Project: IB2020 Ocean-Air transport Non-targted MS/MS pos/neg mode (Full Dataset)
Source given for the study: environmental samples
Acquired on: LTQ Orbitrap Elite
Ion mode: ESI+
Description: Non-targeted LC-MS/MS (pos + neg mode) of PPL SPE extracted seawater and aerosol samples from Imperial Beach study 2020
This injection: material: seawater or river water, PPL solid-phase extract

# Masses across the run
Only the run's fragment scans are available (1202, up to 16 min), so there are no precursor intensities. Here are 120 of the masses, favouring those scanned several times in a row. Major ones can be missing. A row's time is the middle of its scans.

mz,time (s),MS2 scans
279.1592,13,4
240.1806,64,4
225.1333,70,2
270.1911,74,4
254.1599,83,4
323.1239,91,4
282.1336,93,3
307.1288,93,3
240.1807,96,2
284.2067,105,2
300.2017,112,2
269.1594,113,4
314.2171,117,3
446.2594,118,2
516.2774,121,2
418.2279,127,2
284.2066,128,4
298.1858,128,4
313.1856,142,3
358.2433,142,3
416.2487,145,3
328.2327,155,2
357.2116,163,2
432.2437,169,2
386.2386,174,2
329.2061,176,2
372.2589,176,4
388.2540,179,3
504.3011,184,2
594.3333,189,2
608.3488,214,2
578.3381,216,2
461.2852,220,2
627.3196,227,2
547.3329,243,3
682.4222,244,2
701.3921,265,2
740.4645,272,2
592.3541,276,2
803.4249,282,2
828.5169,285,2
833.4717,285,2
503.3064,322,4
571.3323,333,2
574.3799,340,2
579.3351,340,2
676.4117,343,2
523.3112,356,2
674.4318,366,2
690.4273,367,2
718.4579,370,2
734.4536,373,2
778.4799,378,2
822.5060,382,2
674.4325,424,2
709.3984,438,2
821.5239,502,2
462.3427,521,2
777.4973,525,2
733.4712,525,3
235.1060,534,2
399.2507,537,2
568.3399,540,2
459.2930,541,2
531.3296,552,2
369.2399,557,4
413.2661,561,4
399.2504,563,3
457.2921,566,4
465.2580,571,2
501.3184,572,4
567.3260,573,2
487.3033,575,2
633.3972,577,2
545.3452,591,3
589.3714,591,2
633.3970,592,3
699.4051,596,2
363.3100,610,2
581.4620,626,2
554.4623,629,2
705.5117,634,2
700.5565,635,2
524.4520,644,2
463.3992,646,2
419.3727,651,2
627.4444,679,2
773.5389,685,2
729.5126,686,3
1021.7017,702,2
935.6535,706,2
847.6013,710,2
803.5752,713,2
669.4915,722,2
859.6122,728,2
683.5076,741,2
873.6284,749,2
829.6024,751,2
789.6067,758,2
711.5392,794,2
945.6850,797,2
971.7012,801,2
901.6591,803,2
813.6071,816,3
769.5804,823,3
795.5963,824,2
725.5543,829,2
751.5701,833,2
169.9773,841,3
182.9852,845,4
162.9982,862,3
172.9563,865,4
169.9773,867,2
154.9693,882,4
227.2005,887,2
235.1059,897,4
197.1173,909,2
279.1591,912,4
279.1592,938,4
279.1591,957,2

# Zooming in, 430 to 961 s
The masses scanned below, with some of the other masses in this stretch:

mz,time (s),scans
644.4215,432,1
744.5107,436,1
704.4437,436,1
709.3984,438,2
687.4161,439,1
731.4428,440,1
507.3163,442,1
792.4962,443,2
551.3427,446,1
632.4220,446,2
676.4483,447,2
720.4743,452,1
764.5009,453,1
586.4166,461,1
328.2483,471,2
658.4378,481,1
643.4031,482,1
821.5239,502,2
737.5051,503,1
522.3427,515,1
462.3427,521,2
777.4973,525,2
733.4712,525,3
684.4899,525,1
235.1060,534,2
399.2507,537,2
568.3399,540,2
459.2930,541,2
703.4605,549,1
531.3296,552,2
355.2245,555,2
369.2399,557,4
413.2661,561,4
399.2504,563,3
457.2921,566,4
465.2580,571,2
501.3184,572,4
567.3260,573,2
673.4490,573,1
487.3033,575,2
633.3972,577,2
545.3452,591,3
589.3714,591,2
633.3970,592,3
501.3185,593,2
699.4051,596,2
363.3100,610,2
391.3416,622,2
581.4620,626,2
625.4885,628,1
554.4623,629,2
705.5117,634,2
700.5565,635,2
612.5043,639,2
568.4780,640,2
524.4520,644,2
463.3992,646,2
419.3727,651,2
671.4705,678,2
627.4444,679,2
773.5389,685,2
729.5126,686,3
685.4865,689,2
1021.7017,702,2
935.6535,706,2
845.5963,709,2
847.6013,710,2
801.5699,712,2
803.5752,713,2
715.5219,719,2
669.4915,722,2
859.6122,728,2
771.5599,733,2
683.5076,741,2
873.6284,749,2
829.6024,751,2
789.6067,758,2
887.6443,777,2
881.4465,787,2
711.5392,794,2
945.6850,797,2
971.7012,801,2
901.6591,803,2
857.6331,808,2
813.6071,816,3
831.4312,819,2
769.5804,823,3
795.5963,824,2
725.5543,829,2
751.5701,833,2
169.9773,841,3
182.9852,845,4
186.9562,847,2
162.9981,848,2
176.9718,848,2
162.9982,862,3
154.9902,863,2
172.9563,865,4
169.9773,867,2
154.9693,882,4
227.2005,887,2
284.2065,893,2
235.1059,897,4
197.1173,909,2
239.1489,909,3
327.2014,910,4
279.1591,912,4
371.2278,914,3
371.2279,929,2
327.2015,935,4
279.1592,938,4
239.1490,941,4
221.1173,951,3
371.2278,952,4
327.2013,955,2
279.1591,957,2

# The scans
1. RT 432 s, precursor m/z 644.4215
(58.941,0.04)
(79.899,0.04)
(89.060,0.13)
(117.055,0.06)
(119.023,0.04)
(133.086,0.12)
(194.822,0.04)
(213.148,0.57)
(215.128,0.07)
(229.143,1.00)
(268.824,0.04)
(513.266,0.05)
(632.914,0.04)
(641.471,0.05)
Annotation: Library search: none. No confident formula. Low-mass fragments fit 117.055 C5H9O3+, 89.060 C4H9O2+.

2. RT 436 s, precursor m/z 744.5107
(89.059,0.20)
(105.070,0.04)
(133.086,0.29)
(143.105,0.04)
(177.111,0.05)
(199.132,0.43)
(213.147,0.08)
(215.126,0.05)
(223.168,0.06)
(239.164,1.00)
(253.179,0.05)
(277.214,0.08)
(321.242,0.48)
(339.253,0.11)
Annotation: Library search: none. No confident formula. Low-mass fragments fit 89.059 C4H9O2+. Often a marker: 89.059 (polyethylene glycol unit); isomers are possible.

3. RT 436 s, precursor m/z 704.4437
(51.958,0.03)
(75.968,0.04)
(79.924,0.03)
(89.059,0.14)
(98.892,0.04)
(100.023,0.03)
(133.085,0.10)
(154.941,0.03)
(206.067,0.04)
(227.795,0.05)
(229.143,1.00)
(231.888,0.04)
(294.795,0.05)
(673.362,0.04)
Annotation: Tentative composition C32H66NO15+. Another ion of the same compound would help confirm this.
Annotated peaks: 229.143 C12H21O4+; 89.059 C4H9O2+

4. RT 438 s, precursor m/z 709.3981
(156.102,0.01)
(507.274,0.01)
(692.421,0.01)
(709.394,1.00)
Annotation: Tentative composition C32H62NaO15+. Another ion of the same compound would help confirm this.

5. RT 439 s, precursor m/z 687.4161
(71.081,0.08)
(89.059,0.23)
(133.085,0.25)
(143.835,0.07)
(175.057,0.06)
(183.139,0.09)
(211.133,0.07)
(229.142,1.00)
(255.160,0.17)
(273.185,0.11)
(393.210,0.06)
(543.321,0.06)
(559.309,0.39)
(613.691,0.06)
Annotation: Likely formula C32H62O15 ([M+H]+, ion C32H63O15+). A better scan would help confirm this.
Annotated peaks: 393.210 C18H33O9+; 273.185 C18H25O2+; 229.142 C12H21O4+; 89.059 C4H9O2+

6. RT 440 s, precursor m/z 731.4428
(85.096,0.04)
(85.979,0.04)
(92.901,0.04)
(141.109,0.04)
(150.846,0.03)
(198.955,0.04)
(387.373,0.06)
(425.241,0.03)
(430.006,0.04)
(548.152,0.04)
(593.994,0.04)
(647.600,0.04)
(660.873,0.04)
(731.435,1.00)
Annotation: Tentative composition C34H67O16+. A better scan would help confirm this.

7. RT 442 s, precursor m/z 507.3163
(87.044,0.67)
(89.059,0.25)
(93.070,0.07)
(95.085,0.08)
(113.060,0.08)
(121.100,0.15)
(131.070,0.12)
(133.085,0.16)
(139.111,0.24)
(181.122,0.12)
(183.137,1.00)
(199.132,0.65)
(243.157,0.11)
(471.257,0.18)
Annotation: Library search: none. No confident formula. Low-mass fragments fit 139.111 C9H15O+, 131.070 C6H11O3+, 121.100 C9H13+, 113.060 C6H9O2+, 95.085 C7H11+, 93.070 C7H9+, 89.059 C4H9O2+, 87.044 C4H7O2+. Often a marker: 89.059 (polyethylene glycol unit); isomers are possible.

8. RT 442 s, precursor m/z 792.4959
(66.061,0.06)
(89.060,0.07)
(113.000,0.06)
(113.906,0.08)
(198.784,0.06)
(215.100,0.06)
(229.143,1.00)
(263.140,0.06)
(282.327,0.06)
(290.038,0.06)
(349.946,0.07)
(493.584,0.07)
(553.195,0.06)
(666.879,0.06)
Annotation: Likely formula C36H70O17 ([M+NH4]+, ion C36H74NO17+). A better scan would help confirm this.
Possible structures for C36H70O17 [M+NH4]+ (probability): COC(=O)CCCCCCCC(=O)OCCOCCOCCOCCOCCOCCOCCOCCOCCOCCOCCOCCOCCO (in silico): 0.10; not listed: 0.90
Annotated peaks: 229.143 C12H21O4+; 89.060 C4H9O2+

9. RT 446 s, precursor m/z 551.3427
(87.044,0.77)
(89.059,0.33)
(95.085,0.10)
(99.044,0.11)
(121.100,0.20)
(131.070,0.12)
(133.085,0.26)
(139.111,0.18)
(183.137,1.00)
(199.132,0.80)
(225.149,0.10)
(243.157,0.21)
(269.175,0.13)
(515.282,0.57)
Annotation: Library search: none. Candidate ion formulas, none certain: C27H51O11+, score 0.69. Top candidate: [M+H]+ of C27H50O11. If C27H51O11+: fragment formulas: 243.157 C13H23O4+, 199.132 C11H19O3+, 183.137 C11H19O2+, 139.111 C9H15O+, 131.070 C6H11O3+, 121.100 C9H13+, 99.044 C5H7O2+, 95.085 C7H11+, 89.059 C4H9O2+, 87.044 C4H7O2+.

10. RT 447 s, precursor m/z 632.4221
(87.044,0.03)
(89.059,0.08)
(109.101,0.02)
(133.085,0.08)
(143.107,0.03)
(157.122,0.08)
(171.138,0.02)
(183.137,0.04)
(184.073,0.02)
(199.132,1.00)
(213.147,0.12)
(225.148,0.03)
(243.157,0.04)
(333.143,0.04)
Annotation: Likely formula C29H58O13 ([M+NH4]+, ion C29H62NO13+).
Annotated peaks: 213.147 C12H21O3+; 199.132 C11H19O3+; 157.122 C9H17O2+; 89.059 C4H9O2+

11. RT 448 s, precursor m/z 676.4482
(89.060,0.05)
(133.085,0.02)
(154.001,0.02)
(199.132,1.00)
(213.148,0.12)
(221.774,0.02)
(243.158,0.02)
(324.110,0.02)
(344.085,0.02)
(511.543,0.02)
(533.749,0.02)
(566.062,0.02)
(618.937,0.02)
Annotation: Likely formula C31H62O14 ([M+NH4]+, ion C31H66NO14+).
Annotated peaks: 213.148 C12H21O3+; 199.132 C11H19O3+; 89.060 C4H9O2+

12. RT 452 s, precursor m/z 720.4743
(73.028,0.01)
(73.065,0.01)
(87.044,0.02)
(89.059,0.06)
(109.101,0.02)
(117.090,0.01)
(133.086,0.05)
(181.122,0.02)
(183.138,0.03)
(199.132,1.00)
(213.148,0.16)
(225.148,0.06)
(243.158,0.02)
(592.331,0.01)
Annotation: Tentative composition C33H70NO15+.
Annotated peaks: 225.148 C13H21O3+; 213.148 C12H21O3+; 199.132 C11H19O3+; 89.059 C4H9O2+

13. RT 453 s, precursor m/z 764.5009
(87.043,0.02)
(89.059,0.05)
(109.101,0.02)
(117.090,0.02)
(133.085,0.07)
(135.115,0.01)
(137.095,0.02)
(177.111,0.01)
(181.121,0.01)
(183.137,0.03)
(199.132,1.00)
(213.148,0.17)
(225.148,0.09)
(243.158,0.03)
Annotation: Tentative composition C35H74NO16+. A better scan would help confirm this.
Annotated peaks: 225.148 C13H21O3+; 213.148 C12H21O3+; 199.132 C11H19O3+; 89.059 C4H9O2+

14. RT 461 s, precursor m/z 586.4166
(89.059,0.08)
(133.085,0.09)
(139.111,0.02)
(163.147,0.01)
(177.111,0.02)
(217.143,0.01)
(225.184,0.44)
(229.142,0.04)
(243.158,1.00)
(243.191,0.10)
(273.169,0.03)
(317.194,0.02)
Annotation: Likely formula C28H56O11 ([M+NH4]+, ion C28H60NO11+). A better scan would help confirm this.
Annotated peaks: 243.158 C13H23O4+; 229.142 C12H21O4+; 225.184 C14H25O2+; 89.059 C4H9O2+

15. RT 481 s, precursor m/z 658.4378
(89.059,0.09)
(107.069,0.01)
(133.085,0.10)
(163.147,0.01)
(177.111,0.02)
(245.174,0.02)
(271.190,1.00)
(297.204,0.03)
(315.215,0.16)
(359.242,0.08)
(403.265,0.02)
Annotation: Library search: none. Candidate ion formulas, none certain: C31H64NO13+, score 0.74. Top candidate: [M+NH4]+ of C31H60O13. If C31H64NO13+: assigned ions: 359.242 C19H35O6+, 315.215 C17H31O5+, 271.190 C15H27O4+, 89.059 C4H9O2+.

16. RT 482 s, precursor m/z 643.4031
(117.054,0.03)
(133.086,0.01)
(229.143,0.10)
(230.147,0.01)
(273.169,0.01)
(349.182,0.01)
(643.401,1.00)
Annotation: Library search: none. No confident formula. Low-mass fragments fit 117.054 C5H9O3+.

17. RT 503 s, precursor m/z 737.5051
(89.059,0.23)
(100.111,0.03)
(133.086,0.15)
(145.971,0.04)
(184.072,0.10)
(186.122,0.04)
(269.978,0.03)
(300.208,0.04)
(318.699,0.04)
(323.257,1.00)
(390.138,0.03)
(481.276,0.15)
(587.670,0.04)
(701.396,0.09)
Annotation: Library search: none. No confident formula. Low-mass fragments fit 89.059 C4H9O2+. Often a marker: 89.059 (polyethylene glycol unit); isomers are possible.

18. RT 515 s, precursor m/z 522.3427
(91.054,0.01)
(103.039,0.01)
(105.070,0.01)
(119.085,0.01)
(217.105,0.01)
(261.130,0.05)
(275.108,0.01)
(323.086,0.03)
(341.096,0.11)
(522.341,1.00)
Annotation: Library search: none. No confident formula. Low-mass fragments fit 119.085 C9H11+, 103.039 C4H7O3+, 91.054 C7H7+.

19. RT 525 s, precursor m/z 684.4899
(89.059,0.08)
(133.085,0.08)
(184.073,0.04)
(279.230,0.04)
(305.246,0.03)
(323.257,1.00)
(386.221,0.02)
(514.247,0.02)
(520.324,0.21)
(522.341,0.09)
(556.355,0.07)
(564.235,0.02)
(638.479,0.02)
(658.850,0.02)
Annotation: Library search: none. No confident formula. Low-mass fragments fit 89.059 C4H9O2+.

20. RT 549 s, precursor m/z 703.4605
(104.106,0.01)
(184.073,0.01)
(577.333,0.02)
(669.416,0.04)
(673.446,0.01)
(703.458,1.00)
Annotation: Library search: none. No confident formula. Mass differences fit CH2O to 673.446. Low-mass fragments fit 104.106 C5H14NO+. Often a marker: 104.106 (choline); isomers are possible.

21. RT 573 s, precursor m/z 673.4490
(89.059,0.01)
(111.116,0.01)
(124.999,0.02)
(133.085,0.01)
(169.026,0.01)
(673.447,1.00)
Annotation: Likely formula C34H66O11 ([M+Na]+, ion C34H66NaO11+). Another ion of the same compound would help confirm this.
Annotated peaks: 673.447 C34H66NaO11+ (precursor); 111.116 C8H15+; 89.059 C4H9O2+

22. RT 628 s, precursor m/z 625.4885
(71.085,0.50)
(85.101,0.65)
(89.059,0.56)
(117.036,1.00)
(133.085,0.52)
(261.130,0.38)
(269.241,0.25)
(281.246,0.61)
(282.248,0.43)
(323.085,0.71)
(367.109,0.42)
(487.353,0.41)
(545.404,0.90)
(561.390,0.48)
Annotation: Tentative composition C33H69O10+.

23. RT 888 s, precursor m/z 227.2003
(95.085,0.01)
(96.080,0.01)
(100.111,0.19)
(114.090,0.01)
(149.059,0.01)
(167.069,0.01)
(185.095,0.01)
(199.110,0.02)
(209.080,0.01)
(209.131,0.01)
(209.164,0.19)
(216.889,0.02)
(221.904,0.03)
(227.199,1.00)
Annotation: Tentative composition C14H27O2+. This spectrum alone may not be enough to confirm it.

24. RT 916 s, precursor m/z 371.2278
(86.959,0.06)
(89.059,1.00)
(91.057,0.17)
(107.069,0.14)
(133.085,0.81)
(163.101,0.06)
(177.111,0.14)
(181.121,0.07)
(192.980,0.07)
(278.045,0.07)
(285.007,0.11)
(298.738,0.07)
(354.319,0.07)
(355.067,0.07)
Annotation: Tentative composition C16H35O9+. A better scan would help confirm this.
Annotated peaks: 181.121 C11H17O2+; 177.111 C8H17O4+; 107.069 C4H11O3+; 89.059 C4H9O2+

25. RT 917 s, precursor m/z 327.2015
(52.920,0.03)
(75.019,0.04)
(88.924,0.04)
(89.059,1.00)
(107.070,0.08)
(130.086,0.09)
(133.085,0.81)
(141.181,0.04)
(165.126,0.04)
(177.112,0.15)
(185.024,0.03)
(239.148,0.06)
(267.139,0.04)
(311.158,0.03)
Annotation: Likely heptaethylene glycol, OCCOCCOCCOCCOCCOCCOCCO or a close isomer (C14H30O8, [M+H]+).
Possible structures for C14H30O8 [M+H]+ (probability): heptaethylene glycol, OCCOCCOCCOCCOCCOCCOCCO: 0.43; not listed: 0.57
Annotated peaks: 239.148 C10H23O6+; 107.070 C4H11O3+; 89.059 C4H9O2+

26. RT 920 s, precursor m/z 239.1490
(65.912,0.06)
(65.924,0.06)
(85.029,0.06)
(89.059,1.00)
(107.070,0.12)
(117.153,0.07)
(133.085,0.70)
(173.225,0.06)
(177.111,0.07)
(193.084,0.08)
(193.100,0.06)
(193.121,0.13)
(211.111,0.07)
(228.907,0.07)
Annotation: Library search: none. Candidate ion formulas, none certain: C10H23O6+, score 0.52. Top candidate: [M+H]+ of C10H22O6. If C10H23O6+: fragments: 177.111 C8H17O4+, 107.070 C4H11O3+, 89.059 C4H9O2+.

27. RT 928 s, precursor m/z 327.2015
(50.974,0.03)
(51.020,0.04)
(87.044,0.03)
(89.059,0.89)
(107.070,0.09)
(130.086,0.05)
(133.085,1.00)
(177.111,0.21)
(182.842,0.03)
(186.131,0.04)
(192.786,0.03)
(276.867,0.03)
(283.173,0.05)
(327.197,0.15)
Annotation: Tentatively heptaethylene glycol, OCCOCCOCCOCCOCCOCCOCCO (C14H30O8, [M+H]+). Class: Organooxygen compounds.
Possible structures for C14H30O8 [M+H]+ (probability): heptaethylene glycol, OCCOCCOCCOCCOCCOCCOCCO: 0.55; not listed: 0.45
Annotated peaks: 327.197 C14H31O8+ (precursor); 283.173 C12H27O7+; 177.111 C8H17O4+; 107.070 C4H11O3+; 89.059 C4H9O2+

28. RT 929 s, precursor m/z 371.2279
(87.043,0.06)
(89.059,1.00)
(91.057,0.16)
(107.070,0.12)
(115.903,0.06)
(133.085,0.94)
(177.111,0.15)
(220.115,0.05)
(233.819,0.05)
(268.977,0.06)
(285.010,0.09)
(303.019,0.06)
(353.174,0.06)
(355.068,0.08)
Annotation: Tentative composition C16H35O9+. A better scan would help confirm this.
Annotated peaks: 177.111 C8H17O4+; 107.070 C4H11O3+; 89.059 C4H9O2+; 87.043 C4H7O2+

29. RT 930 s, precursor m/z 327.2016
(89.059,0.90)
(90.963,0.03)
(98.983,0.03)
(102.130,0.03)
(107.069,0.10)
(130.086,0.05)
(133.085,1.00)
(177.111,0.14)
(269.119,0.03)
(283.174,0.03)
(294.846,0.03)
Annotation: Tentatively heptaethylene glycol, OCCOCCOCCOCCOCCOCCOCCO (C14H30O8, [M+H]+). Class: Organooxygen compounds.
Possible structures for C14H30O8 [M+H]+ (probability): heptaethylene glycol, OCCOCCOCCOCCOCCOCCOCCO: 0.55; not listed: 0.45
Annotated peaks: 177.111 C8H17O4+; 107.069 C4H11O3+; 89.059 C4H9O2+

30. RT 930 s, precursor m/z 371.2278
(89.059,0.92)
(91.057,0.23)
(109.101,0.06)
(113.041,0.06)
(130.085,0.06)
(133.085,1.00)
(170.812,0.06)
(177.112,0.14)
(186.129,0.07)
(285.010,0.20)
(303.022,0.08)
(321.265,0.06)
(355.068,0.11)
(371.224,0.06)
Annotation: Tentative composition C16H35O9+. A better scan would help confirm this.
Annotated peaks: 371.224 C16H35O9+ (precursor); 177.112 C8H17O4+; 109.101 C8H13+; 89.059 C4H9O2+

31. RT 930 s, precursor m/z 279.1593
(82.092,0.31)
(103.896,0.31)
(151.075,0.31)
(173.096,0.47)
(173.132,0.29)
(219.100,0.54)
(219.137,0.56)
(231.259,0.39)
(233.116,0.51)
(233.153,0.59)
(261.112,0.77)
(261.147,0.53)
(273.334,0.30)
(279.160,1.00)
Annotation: Ion formula C16H23O4+; adduct and structure open.
Possible structures for C16H22O4 [M+H]+ (probability): COC1=CC23C(=O)C(=O)C1(C)C(C)(C)C2CCC3(C)O: 0.11; C=C1C(O)C2OC23CC2CC(C)(C(=O)OC)CC2C13C: 0.04; not listed: 0.85
Annotated peaks: 279.160 C16H23O4+ (precursor); 261.147 C16H21O3+; 233.153 C15H21O2+; 233.116 C14H17O3+; 219.137 C14H19O2+; 219.100 C13H15O3+; 173.132 C13H17+; 173.096 C12H13O+; 151.075 C9H11O2+

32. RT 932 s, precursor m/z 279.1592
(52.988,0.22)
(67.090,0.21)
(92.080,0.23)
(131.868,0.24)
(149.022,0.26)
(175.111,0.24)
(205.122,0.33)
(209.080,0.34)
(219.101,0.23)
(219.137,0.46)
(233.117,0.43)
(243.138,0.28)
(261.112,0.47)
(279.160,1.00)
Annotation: Tentative composition C16H23O4+.

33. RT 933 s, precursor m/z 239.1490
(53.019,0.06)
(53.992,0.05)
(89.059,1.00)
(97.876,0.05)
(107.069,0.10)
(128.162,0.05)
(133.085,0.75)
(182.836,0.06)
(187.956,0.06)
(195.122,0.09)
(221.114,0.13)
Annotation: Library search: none. Candidate ion formulas, none certain: C10H23O6+, score 0.72. Top candidate: [M+H]+ of C10H22O6. If C10H23O6+: fragment formulas: 195.122 C8H19O5+, 107.069 C4H11O3+, 89.059 C4H9O2+.

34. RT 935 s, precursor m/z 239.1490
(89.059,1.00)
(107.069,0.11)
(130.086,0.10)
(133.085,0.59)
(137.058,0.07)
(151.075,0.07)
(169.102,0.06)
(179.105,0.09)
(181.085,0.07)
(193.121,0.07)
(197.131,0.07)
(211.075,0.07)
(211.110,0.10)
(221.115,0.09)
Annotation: Tentatively pentaethylene glycol, OCCOCCOCCOCCOCCO (C10H22O6, [M+H]+). Class: Organooxygen compounds.
Possible structures for C10H22O6 [M+H]+ (probability): pentaethylene glycol, OCCOCCOCCOCCOCCO: 0.52; not listed: 0.48
Annotated peaks: 151.075 C9H11O2+; 137.058 C8H9O2+; 107.069 C4H11O3+; 89.059 C4H9O2+

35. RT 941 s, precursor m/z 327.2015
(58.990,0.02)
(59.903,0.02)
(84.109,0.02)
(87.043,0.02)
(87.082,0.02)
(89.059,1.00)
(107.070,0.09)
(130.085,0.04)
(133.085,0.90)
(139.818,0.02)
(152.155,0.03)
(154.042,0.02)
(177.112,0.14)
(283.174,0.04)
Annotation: Tentatively heptaethylene glycol, OCCOCCOCCOCCOCCOCCOCCO (C14H30O8, [M+H]+). Class: Organooxygen compounds.
Possible structures for C14H30O8 [M+H]+ (probability): heptaethylene glycol, OCCOCCOCCOCCOCCOCCOCCO: 0.55; not listed: 0.45
Annotated peaks: 177.112 C8H17O4+; 107.070 C4H11O3+; 89.059 C4H9O2+

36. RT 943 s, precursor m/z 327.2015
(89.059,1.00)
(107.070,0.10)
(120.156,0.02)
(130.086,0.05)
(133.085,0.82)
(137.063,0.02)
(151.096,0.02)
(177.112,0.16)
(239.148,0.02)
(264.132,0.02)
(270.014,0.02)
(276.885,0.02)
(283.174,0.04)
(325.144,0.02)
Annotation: Tentatively heptaethylene glycol, OCCOCCOCCOCCOCCOCCOCCO (C14H30O8, [M+H]+). Class: Organooxygen compounds.
Possible structures for C14H30O8 [M+H]+ (probability): heptaethylene glycol, OCCOCCOCCOCCOCCOCCOCCO: 0.55; not listed: 0.45
Annotated peaks: 177.112 C8H17O4+; 107.070 C4H11O3+; 89.059 C4H9O2+

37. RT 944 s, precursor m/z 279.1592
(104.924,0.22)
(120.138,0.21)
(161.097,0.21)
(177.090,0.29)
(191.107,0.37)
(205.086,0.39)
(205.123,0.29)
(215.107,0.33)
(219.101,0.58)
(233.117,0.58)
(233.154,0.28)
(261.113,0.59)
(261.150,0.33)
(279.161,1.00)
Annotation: Ion formula C16H23O4+; adduct and structure open. A better scan would help confirm this.

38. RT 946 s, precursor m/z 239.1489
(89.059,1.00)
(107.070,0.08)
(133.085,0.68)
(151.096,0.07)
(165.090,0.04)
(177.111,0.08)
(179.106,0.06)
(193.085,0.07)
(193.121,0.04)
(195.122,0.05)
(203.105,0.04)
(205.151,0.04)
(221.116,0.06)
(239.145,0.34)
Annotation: Likely pentaethylene glycol, OCCOCCOCCOCCOCCO or a close isomer (C10H22O6, [M+H]+). Class: Organooxygen compounds.
Possible structures for C10H22O6 [M+H]+ (probability): pentaethylene glycol, OCCOCCOCCOCCOCCO: 0.44; not listed: 0.56
Annotated peaks: 239.145 C10H23O6+ (precursor); 195.122 C8H19O5+; 177.111 C8H17O4+; 151.096 C6H15O4+; 107.070 C4H11O3+; 89.059 C4H9O2+

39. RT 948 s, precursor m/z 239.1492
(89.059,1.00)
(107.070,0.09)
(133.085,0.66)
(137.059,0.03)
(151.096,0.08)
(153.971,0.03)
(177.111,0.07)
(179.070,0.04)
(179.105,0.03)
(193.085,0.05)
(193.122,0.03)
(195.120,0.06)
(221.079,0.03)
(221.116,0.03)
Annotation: Likely pentaethylene glycol, OCCOCCOCCOCCOCCO or a close isomer (C10H22O6, [M+H]+). Class: Organooxygen compounds.
Possible structures for C10H22O6 [M+H]+ (probability): pentaethylene glycol, OCCOCCOCCOCCOCCO: 0.44; not listed: 0.56
Annotated peaks: 177.111 C8H17O4+; 151.096 C6H15O4+; 107.070 C4H11O3+; 89.059 C4H9O2+

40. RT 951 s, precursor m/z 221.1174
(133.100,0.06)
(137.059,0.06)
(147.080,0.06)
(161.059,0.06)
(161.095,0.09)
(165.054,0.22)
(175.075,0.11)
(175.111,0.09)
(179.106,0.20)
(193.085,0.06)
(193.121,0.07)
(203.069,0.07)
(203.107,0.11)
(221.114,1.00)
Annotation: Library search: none. No confident formula. Mass differences fit H2O to 203.107, C2H2O to 179.106, C2H6O to 175.075, C4H8 to 165.054.

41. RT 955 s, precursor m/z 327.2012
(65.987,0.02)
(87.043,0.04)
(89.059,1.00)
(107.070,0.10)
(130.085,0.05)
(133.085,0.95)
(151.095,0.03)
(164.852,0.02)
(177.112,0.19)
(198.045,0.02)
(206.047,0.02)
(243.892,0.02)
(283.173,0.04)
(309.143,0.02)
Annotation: Tentatively heptaethylene glycol, OCCOCCOCCOCCOCCOCCOCCO (C14H30O8, [M+H]+). Class: Organooxygen compounds.
Possible structures for C14H30O8 [M+H]+ (probability): heptaethylene glycol, OCCOCCOCCOCCOCCOCCOCCO: 0.56; not listed: 0.44
Annotated peaks: 283.173 C12H27O7+; 177.112 C8H17O4+; 107.070 C4H11O3+; 89.059 C4H9O2+

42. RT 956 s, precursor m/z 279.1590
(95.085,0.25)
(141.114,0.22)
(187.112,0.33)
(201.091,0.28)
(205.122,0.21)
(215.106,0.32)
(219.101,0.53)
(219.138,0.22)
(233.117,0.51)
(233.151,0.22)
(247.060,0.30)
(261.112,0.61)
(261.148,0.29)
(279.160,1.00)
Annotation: Ion formula C16H23O4+; adduct and structure open.
Possible structures for C16H22O4 [M+H]+ (probability): ethyl 6-(2-ethoxyphenyl)-6-oxohexanoate, CCOC(=O)CCCCC(=O)c1ccccc1OCC: 0.16; CC(C)c1cc2c(cc1CCCC(=O)O)OCCCO2: 0.04; not listed: 0.80
Annotated peaks: 279.160 C16H23O4+ (precursor); 261.148 C16H21O3+; 233.117 C14H17O3+; 219.138 C14H19O2+; 219.101 C13H15O3+; 215.106 C14H15O2+; 205.122 C13H17O2+; 201.091 C13H13O2+; 95.085 C7H11+

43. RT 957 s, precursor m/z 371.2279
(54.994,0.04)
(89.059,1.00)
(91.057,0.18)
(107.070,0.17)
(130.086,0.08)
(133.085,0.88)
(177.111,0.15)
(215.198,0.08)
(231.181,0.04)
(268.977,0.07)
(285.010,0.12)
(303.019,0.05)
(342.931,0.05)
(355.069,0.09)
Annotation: Ion formula C16H35O9+; adduct and structure open. A better scan would help confirm this.
Annotated peaks: 177.111 C8H17O4+; 107.070 C4H11O3+; 89.059 C4H9O2+

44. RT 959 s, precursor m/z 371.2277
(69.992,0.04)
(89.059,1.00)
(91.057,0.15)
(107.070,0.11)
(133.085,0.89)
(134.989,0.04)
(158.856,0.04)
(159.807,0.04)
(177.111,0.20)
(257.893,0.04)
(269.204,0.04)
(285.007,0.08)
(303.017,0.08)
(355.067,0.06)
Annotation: Tentative composition C16H35O9+. A better scan would help confirm this.
Annotated peaks: 177.111 C8H17O4+; 107.070 C4H11O3+; 89.059 C4H9O2+

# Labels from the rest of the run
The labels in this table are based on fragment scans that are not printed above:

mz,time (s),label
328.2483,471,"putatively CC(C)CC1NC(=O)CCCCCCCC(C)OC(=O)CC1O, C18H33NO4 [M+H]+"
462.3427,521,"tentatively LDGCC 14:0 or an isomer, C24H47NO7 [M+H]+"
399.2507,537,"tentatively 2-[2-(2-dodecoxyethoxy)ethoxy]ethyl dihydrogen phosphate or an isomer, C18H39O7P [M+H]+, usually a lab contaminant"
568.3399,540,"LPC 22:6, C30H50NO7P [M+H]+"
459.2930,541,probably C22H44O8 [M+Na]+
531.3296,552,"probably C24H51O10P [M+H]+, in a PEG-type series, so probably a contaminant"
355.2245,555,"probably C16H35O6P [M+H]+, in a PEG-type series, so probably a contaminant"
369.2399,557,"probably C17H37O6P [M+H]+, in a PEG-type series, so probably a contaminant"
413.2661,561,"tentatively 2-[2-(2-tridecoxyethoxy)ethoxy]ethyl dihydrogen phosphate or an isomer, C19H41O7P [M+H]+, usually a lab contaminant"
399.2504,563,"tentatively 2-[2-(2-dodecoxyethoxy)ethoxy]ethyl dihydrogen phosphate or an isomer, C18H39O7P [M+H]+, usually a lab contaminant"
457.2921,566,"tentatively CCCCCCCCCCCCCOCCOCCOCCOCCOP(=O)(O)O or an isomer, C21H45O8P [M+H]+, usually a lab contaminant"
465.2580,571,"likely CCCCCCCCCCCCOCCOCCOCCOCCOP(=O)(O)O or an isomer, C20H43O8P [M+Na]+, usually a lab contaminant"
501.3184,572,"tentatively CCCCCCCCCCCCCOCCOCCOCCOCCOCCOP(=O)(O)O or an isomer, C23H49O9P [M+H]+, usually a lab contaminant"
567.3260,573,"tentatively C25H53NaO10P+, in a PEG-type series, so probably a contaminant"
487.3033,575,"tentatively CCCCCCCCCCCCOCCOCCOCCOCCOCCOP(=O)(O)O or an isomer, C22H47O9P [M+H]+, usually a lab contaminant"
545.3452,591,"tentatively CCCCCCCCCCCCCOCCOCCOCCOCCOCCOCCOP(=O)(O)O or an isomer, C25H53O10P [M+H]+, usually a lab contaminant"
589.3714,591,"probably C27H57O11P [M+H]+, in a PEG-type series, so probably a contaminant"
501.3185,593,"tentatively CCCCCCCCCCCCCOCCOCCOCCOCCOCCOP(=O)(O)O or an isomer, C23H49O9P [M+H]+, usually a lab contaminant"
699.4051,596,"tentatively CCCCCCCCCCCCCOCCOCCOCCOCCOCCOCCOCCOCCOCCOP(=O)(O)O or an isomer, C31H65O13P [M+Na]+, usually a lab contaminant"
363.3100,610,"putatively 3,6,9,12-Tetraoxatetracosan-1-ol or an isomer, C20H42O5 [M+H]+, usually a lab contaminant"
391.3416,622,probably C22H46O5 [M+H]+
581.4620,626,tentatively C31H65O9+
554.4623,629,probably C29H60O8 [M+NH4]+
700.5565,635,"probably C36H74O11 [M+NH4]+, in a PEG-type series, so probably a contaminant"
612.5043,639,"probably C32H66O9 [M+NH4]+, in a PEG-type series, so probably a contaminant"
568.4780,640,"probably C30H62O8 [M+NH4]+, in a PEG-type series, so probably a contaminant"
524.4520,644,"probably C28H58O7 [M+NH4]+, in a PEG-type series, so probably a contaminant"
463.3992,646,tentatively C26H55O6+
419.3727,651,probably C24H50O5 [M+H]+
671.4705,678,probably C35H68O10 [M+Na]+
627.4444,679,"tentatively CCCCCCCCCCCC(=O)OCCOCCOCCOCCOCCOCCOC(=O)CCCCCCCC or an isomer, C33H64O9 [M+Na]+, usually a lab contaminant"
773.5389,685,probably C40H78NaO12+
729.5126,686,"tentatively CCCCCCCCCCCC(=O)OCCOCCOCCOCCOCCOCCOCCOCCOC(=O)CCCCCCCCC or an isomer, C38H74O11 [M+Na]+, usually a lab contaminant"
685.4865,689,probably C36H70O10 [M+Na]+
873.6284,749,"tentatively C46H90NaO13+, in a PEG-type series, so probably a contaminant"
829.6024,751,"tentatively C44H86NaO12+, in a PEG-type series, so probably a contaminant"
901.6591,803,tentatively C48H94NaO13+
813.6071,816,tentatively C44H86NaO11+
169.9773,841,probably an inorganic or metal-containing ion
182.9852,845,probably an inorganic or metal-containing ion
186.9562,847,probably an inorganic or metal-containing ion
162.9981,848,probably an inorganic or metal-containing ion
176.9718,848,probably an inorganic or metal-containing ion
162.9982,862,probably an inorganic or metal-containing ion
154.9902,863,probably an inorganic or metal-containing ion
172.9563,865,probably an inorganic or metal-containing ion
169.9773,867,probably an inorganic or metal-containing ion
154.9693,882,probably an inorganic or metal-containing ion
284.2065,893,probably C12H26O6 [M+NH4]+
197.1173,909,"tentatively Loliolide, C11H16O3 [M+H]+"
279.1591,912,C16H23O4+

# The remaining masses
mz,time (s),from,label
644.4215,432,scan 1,unknown
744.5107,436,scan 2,unknown
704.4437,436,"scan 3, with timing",probably [M+NH4]+ of the molecule that gives 687.4161 (C32H62O15)
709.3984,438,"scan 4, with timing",probably [M+Na]+ of the molecule that gives 687.4161 (C32H62O15)
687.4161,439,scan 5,probably C32H62O15 [M+H]+
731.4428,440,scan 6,tentatively C34H67O16+
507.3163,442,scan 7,unknown
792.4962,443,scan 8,probably C36H70O17 [M+NH4]+
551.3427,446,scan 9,unknown
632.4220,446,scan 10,"probably C29H58O13 [M+NH4]+, in a PEG-type series, so probably a contaminant"
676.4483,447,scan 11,"probably C31H62O14 [M+NH4]+, in a PEG-type series, so probably a contaminant"
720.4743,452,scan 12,"tentatively C33H70NO15+, in a PEG-type series, so probably a contaminant"
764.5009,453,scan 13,"tentatively C35H74NO16+, in a PEG-type series, so probably a contaminant"
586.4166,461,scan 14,probably C28H56O11 [M+NH4]+
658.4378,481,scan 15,unknown
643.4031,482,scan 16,unknown
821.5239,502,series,"probably a PEG-type polymer or detergent, in a series with steps of C2H4O"
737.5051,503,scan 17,unknown
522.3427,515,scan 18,unknown
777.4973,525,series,"probably a PEG-type polymer or detergent, in a series with steps of C2H4O"
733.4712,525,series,"probably a PEG-type polymer or detergent, in a series with steps of C2H4O"
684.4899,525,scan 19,unknown
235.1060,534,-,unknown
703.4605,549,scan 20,unknown
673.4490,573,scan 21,probably C34H66O11 [M+Na]+
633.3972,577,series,"probably a PEG-type polymer or detergent, in a series with steps of C2H4O"
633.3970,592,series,"probably a PEG-type polymer or detergent, in a series with steps of C2H4O"
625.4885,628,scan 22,tentatively C33H69O10+
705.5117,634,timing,"probably [M+Na]+ of the molecule that gives 700.5565 (C36H74O11), in a PEG-type series, so probably a contaminant"
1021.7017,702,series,"probably a PEG-type polymer or detergent, in a series with steps of C2H4O"
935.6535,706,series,"probably a PEG-type polymer or detergent, in a series with steps of C2H4O"
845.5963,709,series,"probably a PEG-type polymer or detergent, in a series with steps of C2H4O"
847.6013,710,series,"probably a PEG-type polymer or detergent, in a series with steps of C2H4O"
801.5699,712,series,"probably a PEG-type polymer or detergent, in a series with steps of C2H4O"
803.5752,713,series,"probably a PEG-type polymer or detergent, in a series with steps of C2H4O"
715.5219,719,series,"probably a PEG-type polymer or detergent, in a series with steps of C2H4O"
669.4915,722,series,"probably a PEG-type polymer or detergent, in a series with steps of C2H4O"
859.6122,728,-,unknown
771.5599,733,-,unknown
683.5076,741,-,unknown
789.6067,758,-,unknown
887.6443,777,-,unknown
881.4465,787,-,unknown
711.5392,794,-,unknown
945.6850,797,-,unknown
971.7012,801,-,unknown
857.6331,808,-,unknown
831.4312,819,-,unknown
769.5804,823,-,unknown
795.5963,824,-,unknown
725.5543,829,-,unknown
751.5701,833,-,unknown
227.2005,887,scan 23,tentatively C14H27O2+
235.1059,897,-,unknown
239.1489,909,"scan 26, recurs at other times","unknown (perhaps background, or a peak's tail)"
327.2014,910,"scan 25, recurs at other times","likely heptaethylene glycol or an isomer, C14H30O8 [M+H]+, usually a lab contaminant (perhaps background, or a peak's tail)"
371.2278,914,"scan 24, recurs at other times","tentatively C16H35O9+ (perhaps background, or a peak's tail)"
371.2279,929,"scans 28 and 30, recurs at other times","tentatively C16H35O9+ (perhaps background, or a peak's tail)"
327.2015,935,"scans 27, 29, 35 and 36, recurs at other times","tentatively heptaethylene glycol, C14H30O8 [M+H]+, usually a lab contaminant (perhaps background, or a peak's tail)"
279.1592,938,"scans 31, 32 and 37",C16H23O4+
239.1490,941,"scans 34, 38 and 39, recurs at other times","likely pentaethylene glycol or an isomer, C10H22O6 [M+H]+, usually a lab contaminant (perhaps background, or a peak's tail)"
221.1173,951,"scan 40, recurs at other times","unknown (perhaps background, or a peak's tail)"
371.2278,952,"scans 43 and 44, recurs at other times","probably C16H35O9+ (perhaps background, or a peak's tail)"
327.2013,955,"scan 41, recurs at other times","tentatively heptaethylene glycol, C14H30O8 [M+H]+, usually a lab contaminant (perhaps background, or a peak's tail)"
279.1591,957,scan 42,C16H23O4+

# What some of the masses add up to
- At 439 s, 3 masses probably come from one molecule, C32H62O15: 687.4161 [M+H]+, 709.3984 [M+Na]+ and 704.4437 [M+NH4]+.
- At 635 s, 2 masses probably come from one molecule, C36H74O11, in a PEG-type series, so probably a contaminant: 700.5565 [M+NH4]+ and 705.5117 [M+Na]+.